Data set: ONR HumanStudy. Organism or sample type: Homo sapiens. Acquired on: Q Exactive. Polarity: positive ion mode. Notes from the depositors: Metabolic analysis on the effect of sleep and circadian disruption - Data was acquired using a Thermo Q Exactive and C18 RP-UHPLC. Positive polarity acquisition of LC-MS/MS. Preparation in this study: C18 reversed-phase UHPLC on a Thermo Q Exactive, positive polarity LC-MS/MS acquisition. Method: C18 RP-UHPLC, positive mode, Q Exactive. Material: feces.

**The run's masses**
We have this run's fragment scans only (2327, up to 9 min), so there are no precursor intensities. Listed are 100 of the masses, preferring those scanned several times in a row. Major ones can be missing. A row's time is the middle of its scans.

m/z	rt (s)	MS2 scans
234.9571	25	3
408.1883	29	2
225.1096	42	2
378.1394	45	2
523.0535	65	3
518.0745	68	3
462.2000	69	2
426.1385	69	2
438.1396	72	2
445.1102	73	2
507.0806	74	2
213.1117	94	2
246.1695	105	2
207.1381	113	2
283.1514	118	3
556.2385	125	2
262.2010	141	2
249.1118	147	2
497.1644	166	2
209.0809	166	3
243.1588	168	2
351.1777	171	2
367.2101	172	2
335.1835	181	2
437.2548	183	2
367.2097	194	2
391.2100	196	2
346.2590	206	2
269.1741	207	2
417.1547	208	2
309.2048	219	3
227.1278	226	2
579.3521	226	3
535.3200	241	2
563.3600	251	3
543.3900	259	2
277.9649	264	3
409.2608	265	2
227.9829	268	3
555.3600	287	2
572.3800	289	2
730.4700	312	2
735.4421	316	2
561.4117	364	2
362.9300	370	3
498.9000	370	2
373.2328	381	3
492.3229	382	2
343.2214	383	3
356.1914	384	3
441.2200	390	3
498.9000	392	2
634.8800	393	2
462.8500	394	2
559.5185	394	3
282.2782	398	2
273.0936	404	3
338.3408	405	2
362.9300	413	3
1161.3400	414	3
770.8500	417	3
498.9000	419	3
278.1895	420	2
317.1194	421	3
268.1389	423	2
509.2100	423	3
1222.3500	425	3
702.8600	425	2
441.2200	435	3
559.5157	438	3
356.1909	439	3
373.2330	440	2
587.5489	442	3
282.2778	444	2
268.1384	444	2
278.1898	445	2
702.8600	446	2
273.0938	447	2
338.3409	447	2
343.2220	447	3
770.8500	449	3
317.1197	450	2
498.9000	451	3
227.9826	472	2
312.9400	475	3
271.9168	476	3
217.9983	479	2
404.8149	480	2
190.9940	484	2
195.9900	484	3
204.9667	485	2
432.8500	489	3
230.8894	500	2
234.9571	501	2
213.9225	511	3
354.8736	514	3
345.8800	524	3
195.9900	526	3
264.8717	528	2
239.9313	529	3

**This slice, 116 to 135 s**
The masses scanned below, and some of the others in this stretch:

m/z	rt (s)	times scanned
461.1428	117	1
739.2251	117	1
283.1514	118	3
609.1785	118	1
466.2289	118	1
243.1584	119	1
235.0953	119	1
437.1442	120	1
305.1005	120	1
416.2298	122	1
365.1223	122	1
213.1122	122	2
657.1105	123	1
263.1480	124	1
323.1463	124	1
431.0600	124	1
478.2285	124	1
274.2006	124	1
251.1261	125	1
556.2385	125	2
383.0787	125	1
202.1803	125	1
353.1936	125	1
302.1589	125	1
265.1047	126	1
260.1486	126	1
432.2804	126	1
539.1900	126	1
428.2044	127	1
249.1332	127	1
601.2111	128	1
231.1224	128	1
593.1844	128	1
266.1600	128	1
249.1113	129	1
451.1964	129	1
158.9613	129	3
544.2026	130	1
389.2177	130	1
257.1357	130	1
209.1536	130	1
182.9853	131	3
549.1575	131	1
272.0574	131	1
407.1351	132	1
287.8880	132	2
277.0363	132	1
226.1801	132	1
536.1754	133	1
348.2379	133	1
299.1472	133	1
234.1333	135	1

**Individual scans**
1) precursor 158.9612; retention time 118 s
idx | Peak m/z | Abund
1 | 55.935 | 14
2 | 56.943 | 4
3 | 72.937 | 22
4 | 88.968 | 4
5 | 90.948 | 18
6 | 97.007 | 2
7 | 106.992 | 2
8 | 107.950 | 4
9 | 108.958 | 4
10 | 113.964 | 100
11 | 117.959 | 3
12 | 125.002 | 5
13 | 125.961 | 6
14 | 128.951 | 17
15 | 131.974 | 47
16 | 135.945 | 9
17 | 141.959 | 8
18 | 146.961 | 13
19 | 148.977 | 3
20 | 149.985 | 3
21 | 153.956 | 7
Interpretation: Reads as inorganic or metal-containing ion. (p = 0.80)

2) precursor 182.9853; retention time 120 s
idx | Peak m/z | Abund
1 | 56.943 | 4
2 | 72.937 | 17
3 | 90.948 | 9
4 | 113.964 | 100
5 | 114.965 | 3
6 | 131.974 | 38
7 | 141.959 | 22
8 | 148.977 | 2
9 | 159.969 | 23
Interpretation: Reads as inorganic or metal-containing ion. (p = 0.80)

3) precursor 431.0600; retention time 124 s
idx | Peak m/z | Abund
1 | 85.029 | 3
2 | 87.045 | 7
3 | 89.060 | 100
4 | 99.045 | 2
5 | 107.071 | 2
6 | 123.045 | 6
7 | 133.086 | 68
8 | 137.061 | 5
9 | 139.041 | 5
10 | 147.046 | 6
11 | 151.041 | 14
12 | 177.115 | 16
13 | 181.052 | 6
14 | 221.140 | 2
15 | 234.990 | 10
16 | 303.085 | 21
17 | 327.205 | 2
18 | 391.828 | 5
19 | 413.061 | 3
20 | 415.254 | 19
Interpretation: Ranked ion formulas (unconfirmed): C12H21N2O11P2+ 0.15. Fragments with one fitting formula: 89.060 C4H9O2+, 87.045 C4H7O2+.

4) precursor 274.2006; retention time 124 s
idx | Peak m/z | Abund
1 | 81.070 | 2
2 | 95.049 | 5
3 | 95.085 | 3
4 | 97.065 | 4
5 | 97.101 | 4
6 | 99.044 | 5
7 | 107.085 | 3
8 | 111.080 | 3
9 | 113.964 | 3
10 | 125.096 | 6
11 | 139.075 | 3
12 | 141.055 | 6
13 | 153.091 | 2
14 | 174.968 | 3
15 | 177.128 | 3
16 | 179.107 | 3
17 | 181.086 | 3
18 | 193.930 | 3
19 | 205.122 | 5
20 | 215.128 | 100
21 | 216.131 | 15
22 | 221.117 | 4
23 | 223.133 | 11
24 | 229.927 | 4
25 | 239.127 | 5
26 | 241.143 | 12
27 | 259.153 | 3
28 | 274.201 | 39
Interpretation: Ion C14H28NO4+, likely [M]+ of C14H28NO4; structure open. (p = 0.81).
Candidates for C14H28NO4 [M]+, with the chance of each:
2-(8-carboxyoctanoyloxy)ethyl-trimethylazanium, C[N+](C)(C)CCOC(=O)CCCCCCCC(=O)O (in silico) (0.11)
none of these (0.89)
Assigned peaks:
95.049 C6H7O+
97.101 C7H13+
99.044 C5H7O2+
141.055 C7H9O3+
215.128 C11H19O4+ loss of C3H9N
274.201 C14H28NO4+ precursor

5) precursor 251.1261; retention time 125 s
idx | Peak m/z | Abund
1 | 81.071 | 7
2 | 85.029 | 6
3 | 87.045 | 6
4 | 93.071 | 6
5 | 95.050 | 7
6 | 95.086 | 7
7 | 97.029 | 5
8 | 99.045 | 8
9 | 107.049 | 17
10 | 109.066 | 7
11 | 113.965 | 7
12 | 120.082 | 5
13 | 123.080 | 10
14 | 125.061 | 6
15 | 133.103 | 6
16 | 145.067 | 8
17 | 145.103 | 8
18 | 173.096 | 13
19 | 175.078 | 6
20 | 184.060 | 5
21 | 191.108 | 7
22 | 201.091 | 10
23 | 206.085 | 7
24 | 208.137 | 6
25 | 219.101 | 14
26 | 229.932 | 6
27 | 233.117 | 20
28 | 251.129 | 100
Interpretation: Neutral losses: H2O to 233.117, CH4O to 219.101. Fragments with one fitting formula: 125.061 C7H9O2+, 109.066 C7H9O+, 95.086 C7H11+, 93.071 C7H9+, 87.045 C4H7O2+, 85.029 C4H5O2+, 81.071 C6H9+.

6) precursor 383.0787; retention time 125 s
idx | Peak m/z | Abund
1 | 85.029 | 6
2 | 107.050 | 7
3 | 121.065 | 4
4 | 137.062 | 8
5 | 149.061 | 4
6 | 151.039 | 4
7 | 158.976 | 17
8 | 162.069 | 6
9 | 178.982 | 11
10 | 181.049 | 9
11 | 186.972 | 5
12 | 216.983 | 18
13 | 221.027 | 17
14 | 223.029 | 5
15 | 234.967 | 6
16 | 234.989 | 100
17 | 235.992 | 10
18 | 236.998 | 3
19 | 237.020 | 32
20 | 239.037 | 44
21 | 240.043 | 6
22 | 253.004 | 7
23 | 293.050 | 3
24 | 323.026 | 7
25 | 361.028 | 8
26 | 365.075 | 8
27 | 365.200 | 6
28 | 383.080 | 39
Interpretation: Neutral losses: C6H10O4 to 237.020, C6H10O5 to 221.027. Fragments with one fitting formula: 85.029 C4H5O2+.

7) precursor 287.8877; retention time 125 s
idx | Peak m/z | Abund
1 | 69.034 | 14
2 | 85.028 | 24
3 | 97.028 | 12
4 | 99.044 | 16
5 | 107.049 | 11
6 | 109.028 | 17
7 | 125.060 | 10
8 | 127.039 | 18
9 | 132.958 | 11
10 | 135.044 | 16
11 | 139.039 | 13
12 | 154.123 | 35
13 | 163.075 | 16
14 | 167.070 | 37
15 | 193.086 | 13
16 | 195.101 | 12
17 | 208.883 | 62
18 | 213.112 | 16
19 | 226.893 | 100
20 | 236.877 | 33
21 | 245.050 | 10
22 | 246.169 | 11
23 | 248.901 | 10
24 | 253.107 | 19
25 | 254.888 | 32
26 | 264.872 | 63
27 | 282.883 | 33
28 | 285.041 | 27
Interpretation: Reads as inorganic or metal-containing ion. This scan alone may not settle the call. (p = 0.76)

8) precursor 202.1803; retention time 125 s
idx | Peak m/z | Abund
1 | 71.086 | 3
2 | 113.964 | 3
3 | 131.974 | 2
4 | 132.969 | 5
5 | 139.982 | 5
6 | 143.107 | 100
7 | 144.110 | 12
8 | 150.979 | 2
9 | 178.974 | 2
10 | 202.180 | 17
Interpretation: Ranked ion formulas (unconfirmed): C11H24NO2+ 0.17. Neutral losses: C3H9N to 143.107.

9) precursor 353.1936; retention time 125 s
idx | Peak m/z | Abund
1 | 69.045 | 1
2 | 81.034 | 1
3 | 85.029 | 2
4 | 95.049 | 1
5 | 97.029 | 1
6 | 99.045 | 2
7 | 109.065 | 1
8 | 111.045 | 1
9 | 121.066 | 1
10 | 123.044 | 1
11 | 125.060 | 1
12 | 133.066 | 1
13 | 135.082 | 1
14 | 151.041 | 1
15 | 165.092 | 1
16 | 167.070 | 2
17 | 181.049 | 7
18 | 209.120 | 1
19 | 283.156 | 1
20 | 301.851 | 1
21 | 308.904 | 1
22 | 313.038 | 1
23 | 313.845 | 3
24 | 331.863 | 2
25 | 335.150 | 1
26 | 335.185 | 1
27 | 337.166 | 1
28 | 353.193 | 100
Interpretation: Ion C17H30NaO6+, likely [M+Na]+ of C17H30O6; structure open. This scan alone may not settle the call. (p = 0.75).
Assigned peaks:
81.034 C5H5O+
85.029 C4H5O2+
95.049 C6H7O+
97.029 C5H5O2+
99.045 C5H7O2+
109.065 C7H9O+
111.045 C6H7O2+
121.066 C8H9O+
123.044 C7H7O2+
125.060 C7H9O2+
133.066 C9H9O+
165.092 C10H13O2+
167.070 C9H11O3+
181.049 C9H9O4+
283.156 C15H23O5+
335.185 C17H28NaO5+ loss of H2O
353.193 C17H30NaO6+ precursor

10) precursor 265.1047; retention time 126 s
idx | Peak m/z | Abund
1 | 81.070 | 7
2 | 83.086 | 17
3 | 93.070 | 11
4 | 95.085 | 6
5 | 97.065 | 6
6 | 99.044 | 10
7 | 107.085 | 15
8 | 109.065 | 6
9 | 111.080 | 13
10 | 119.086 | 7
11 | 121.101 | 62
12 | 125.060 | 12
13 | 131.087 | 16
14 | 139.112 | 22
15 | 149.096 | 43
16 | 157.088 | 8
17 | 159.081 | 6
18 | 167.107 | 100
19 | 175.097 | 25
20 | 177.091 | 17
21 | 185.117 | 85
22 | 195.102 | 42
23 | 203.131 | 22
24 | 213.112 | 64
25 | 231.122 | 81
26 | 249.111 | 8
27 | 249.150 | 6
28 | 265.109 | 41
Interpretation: Ion formula probably C12H18NaO5+. This ion alone may not settle the call. (p = 0.85).
Assigned peaks:
81.070 C6H9+
83.086 C6H11+
93.070 C7H9+
95.085 C7H11+
97.065 C6H9O+
99.044 C5H7O2+
107.085 C8H11+
109.065 C7H9O+
111.080 C7H11O+
119.086 C9H11+
121.101 C9H13+
125.060 C7H9O2+
139.112 C9H15O+
149.096 C10H13O+
159.081 C11H11O+
167.107 C10H15O2+ loss of C2H3NaO3
175.097 C8H15O4+ loss of C4H3NaO
177.091 C11H13O2+
185.117 C10H17O3+ loss of C2HNaO2
195.102 C11H15O3+ loss of CH3NaO2
213.112 C11H17O4+ loss of CHNaO

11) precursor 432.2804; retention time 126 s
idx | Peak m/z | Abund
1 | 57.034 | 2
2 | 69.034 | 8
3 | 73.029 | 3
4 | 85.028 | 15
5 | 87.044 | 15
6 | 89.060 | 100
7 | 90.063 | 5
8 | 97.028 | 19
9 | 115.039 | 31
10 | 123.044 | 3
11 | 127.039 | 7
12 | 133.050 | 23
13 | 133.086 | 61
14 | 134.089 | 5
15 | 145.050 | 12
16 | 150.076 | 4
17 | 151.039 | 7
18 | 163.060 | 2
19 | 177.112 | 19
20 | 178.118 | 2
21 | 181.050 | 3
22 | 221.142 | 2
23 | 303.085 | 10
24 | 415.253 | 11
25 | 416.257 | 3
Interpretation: [M+NH4]+ of C18H38O10; best candidate, uncertain: Nonaethylene glycol, OCCOCCOCCOCCOCCOCCOCCOCCOCCO. (p = 0.69). Likely class: Organooxygen compounds.
Candidates for C18H38O10 [M+NH4]+, with the chance of each:
Nonaethylene glycol, OCCOCCOCCOCCOCCOCCOCCOCCOCCO (0.69)
none of these (0.31)
Assigned peaks:
69.034 C4H5O+
85.028 C4H5O2+
87.044 C4H7O2+
89.060 C4H9O2+
97.028 C5H5O2+
115.039 C5H7O3+
127.039 C6H7O3+
133.050 C5H9O4+
133.086 C6H13O3+
145.050 C6H9O4+
150.076 C5H12NO4+
151.039 C8H7O3+
177.112 C8H17O4+
415.253 C18H39O10+ loss of NH3

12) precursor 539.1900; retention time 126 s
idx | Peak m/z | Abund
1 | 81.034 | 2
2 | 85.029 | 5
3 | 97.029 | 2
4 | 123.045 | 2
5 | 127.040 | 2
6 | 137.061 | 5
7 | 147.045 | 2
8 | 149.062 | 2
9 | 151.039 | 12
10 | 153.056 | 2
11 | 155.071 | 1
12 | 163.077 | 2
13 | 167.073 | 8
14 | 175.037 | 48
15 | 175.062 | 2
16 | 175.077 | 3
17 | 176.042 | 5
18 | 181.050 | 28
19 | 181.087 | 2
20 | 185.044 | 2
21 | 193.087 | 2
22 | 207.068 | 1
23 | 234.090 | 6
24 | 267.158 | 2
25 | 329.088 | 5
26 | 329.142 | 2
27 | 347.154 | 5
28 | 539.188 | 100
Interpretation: [M+Na]+ of C27H32O10; a weak lead is COc1cc(C(O)C(CO)Oc2ccc(C(O)C(CO)c3ccc(O)c(OC)c3)cc2OC)ccc1O or something close to it. This ion alone may not settle the call. (p = 0.51).
Assigned peaks:
85.029 C4H5O2+
97.029 C5H5O2+
151.039 C8H7O3+
175.037 C8H8NaO3+
181.050 C9H9O4+
181.087 C10H13O3+
185.044 C8H9O5+
329.088 C14H17O9+
539.188 C27H32NaO10+ precursor

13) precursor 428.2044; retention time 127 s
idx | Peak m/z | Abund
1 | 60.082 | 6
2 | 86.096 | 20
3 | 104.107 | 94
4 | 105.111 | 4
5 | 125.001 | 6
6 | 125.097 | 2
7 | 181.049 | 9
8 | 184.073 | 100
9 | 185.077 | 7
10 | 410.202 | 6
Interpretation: Likely the lipid LPC 9:1;O2 (C17H34NO9P, [M+H]+). (p = 0.76).
Assigned peaks:
60.082 C3H10N+
86.096 C5H12N+
104.107 C5H14NO+
181.049 C9H9O4+
184.073 C5H15NO4P+

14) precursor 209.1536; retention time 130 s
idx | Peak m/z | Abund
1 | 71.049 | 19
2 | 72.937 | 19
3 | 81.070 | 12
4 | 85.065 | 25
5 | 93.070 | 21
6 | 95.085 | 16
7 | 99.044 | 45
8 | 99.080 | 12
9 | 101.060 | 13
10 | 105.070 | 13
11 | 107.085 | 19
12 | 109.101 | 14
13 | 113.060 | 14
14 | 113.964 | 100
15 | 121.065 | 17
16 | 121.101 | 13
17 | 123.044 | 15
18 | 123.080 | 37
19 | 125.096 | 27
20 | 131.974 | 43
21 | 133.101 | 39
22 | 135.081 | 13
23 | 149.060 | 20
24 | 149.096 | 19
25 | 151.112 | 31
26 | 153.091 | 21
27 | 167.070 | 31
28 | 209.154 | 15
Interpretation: Ion C13H21O2+, likely [M+H]+ of C13H20O2; structure open. (p = 0.90).
Assigned peaks:
71.049 C4H7O+
81.070 C6H9+
85.065 C5H9O+
93.070 C7H9+
95.085 C7H11+
99.044 C5H7O2+
99.080 C6H11O+
101.060 C5H9O2+
105.070 C8H9+
107.085 C8H11+
109.101 C8H13+
113.060 C6H9O2+ loss of C7H12
121.065 C8H9O+ loss of C5H12O
121.101 C9H13+ loss of C4H8O2
123.044 C7H7O2+ loss of C6H14
133.101 C10H13+ loss of C3H8O2
135.081 C9H11O+ loss of C4H10O
149.096 C10H13O+ loss of C3H8O
151.112 C10H15O+ loss of C3H6O
153.091 C9H13O2+ loss of C4H8
209.154 C13H21O2+ precursor

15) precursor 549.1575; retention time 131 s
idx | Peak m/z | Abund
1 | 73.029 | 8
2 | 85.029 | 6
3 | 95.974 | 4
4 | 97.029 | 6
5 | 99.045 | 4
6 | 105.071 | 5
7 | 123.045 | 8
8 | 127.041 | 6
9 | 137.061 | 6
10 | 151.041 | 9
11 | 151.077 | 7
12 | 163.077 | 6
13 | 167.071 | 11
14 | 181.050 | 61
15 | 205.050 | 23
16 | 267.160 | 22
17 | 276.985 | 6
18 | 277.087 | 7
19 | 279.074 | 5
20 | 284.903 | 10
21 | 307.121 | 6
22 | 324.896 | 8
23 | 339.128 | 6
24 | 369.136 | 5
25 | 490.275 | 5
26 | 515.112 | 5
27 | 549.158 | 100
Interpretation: Ion formula probably C24H30NaO13+. This ion alone may not settle the call. (p = 0.63).
Assigned peaks:
73.029 C3H5O2+
85.029 C4H5O2+
97.029 C5H5O2+
99.045 C5H7O2+
105.071 C8H9+
123.045 C7H7O2+
151.077 C9H11O2+
167.071 C9H11O3+
181.050 C9H9O4+
205.050 C11H9O4+
267.160 C15H23O4+
276.985 C8H5O11+
549.158 C24H30NaO13+ precursor

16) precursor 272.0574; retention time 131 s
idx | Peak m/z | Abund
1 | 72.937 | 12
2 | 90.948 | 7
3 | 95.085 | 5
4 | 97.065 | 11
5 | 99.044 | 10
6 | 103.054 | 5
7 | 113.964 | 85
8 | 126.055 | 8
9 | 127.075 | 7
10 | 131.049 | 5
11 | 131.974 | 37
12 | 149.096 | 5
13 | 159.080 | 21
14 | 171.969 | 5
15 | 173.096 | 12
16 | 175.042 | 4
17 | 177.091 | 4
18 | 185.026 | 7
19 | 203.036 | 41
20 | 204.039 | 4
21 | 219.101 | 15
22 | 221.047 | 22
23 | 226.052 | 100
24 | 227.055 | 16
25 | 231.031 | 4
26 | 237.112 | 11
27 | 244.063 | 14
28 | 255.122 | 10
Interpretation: Ranked ion formulas (unconfirmed): C11H14NO5S+ 0.46. Neutral losses: CO to 244.063, CH2O2 to 226.052.

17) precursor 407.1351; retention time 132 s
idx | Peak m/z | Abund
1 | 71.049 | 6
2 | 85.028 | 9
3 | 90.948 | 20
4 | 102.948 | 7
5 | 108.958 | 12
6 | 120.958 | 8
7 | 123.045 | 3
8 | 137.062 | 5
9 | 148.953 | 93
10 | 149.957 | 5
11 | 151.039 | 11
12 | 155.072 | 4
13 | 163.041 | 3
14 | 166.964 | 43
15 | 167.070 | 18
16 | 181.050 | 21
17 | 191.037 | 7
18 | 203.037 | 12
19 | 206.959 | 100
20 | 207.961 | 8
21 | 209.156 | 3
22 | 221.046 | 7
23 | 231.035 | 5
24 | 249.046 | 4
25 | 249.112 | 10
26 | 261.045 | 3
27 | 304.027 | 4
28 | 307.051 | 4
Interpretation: Ranked ion formulas (unconfirmed): C17H27O9S+ 0.13. Fragments with one fitting formula: 85.028 C4H5O2+.

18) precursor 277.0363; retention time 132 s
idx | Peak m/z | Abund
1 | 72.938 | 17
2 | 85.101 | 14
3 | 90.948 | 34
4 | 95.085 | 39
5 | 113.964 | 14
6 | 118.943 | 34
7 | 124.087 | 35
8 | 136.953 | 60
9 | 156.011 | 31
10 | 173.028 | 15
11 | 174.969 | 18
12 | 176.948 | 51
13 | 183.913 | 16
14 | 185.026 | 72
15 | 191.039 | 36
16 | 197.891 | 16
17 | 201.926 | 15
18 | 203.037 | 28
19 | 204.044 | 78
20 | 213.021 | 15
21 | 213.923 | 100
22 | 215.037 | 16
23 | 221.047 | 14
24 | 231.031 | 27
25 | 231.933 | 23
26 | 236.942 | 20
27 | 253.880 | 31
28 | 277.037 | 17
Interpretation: Neutral losses: CH2O2 to 231.031, CH2O2 + H2O to 213.021, C2H2O3 to 203.037. Fragments with one fitting formula: 95.085 C7H11+.

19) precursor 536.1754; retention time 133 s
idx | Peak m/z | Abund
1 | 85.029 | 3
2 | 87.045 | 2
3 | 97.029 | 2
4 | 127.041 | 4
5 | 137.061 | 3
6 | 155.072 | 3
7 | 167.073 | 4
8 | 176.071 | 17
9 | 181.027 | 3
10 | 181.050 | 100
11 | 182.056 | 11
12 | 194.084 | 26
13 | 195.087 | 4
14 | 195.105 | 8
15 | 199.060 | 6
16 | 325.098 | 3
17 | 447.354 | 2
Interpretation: Ion C25H30NO12+, likely [M+NH4]+ of C25H26O12; structure open. (p = 0.80). Likely class: Tannins.
Assigned peaks:
176.071 C10H10NO2+
181.050 C9H9O4+
199.060 C9H11O5+

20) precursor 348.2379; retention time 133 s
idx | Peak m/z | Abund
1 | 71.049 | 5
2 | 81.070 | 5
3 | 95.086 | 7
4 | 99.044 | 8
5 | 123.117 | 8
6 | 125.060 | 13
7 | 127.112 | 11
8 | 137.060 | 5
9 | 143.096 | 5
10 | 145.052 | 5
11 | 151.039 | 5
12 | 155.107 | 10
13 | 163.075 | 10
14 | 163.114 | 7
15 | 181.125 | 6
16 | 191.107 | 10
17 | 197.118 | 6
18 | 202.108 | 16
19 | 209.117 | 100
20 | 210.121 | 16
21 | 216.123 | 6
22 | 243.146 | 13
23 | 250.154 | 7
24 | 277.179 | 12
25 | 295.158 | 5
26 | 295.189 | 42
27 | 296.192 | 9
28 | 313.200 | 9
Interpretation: Ion C17H34NO6+, likely [M+NH4]+ of C17H30O6; structure open. (p = 0.81).
Assigned peaks:
71.049 C4H7O+
81.070 C6H9+
95.086 C7H11+
99.044 C5H7O2+
123.117 C9H15+
125.060 C7H9O2+
127.112 C8H15O+
137.060 C8H9O2+
151.039 C8H7O3+
155.107 C9H15O2+
163.075 C10H11O2+
191.107 C12H15O2+
202.108 C9H16NO4+
216.123 C10H18NO4+
277.179 C17H25O3+
295.189 C17H27O4+ loss of 2 H2O + NH3
313.200 C17H29O5+ loss of H2O + NH3

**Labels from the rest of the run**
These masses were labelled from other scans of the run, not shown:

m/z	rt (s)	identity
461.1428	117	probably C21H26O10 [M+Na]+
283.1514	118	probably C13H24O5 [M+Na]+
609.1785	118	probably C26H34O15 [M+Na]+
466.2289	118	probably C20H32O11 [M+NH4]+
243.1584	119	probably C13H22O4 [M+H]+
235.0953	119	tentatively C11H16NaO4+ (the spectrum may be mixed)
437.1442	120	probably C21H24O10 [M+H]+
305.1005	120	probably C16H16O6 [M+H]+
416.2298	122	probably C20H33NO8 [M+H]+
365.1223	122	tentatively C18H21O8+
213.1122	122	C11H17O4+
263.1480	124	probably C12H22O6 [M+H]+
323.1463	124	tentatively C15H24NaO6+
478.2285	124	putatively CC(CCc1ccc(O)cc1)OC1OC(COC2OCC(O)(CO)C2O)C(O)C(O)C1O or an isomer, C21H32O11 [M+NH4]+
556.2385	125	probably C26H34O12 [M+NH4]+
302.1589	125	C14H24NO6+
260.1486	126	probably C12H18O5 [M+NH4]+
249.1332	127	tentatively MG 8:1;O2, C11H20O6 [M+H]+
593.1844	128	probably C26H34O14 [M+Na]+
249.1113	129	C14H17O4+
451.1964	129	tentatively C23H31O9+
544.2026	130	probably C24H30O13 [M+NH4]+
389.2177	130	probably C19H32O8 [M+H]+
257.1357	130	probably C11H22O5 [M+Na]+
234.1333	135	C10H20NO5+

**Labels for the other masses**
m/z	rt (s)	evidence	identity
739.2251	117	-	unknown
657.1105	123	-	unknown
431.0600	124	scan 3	unknown
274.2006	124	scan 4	probably C14H28NO4 [M]+
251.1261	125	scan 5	unknown
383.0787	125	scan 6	unknown
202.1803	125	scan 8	unknown
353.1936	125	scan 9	probably C17H30O6 [M+Na]+
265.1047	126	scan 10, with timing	probably [M+Na]+ of the molecule that gives 260.1486 (C12H18O5)
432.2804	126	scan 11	tentatively Nonaethylene glycol, C18H38O10 [M+NH4]+, usually a lab contaminant
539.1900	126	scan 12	tentatively COc1cc(C(O)C(CO)Oc2ccc(C(O)C(CO)c3ccc(O)c(OC)c3)cc2OC)ccc1O or an isomer, C27H32O10 [M+Na]+
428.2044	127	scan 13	likely LPC 9:1;O2, C17H34NO9P [M+H]+
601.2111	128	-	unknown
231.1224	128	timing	probably [M+H-H2O]+ of the molecule that gives 249.1332 (tentatively MG 8:1;O2)
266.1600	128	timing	probably [M+NH4]+ of the molecule that gives 249.1332 (tentatively MG 8:1;O2)
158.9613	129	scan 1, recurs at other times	probably an inorganic or metal-containing ion (perhaps background, or a peak's tail)
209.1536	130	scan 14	probably C13H20O2 [M+H]+
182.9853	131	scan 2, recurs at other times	probably an inorganic or metal-containing ion (perhaps background, or a peak's tail)
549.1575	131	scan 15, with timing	probably [M+Na]+ of the molecule that gives 544.2026 (C24H30O13)
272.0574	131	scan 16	unknown
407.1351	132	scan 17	unknown
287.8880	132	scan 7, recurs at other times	probably an inorganic or metal-containing ion (perhaps background, or a peak's tail)
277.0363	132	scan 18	unknown
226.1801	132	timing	probably [M+NH4]+ of the molecule that gives 209.1536 (C13H20O2)
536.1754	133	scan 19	probably C25H26O12 [M+NH4]+
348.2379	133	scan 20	probably C17H30O6 [M+NH4]+
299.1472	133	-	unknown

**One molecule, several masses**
- At 126 s, 2 masses probably come from one molecule, C12H18O5: 260.1486 [M+NH4]+ and 265.1047 [M+Na]+.
- At 127 s, 3 masses probably come from one molecule, tentatively MG 8:1;O2 (C11H20O6): 249.1332 [M+H]+, 266.1600 [M+NH4]+ and 231.1224 [M+H-H2O]+.
- At 130 s, 2 masses probably come from one molecule, C24H30O13: 544.2026 [M+NH4]+ and 549.1575 [M+Na]+.
- At 130 s, 2 masses probably come from one molecule, C13H20O2: 209.1536 [M+H]+ and 226.1801 [M+NH4]+.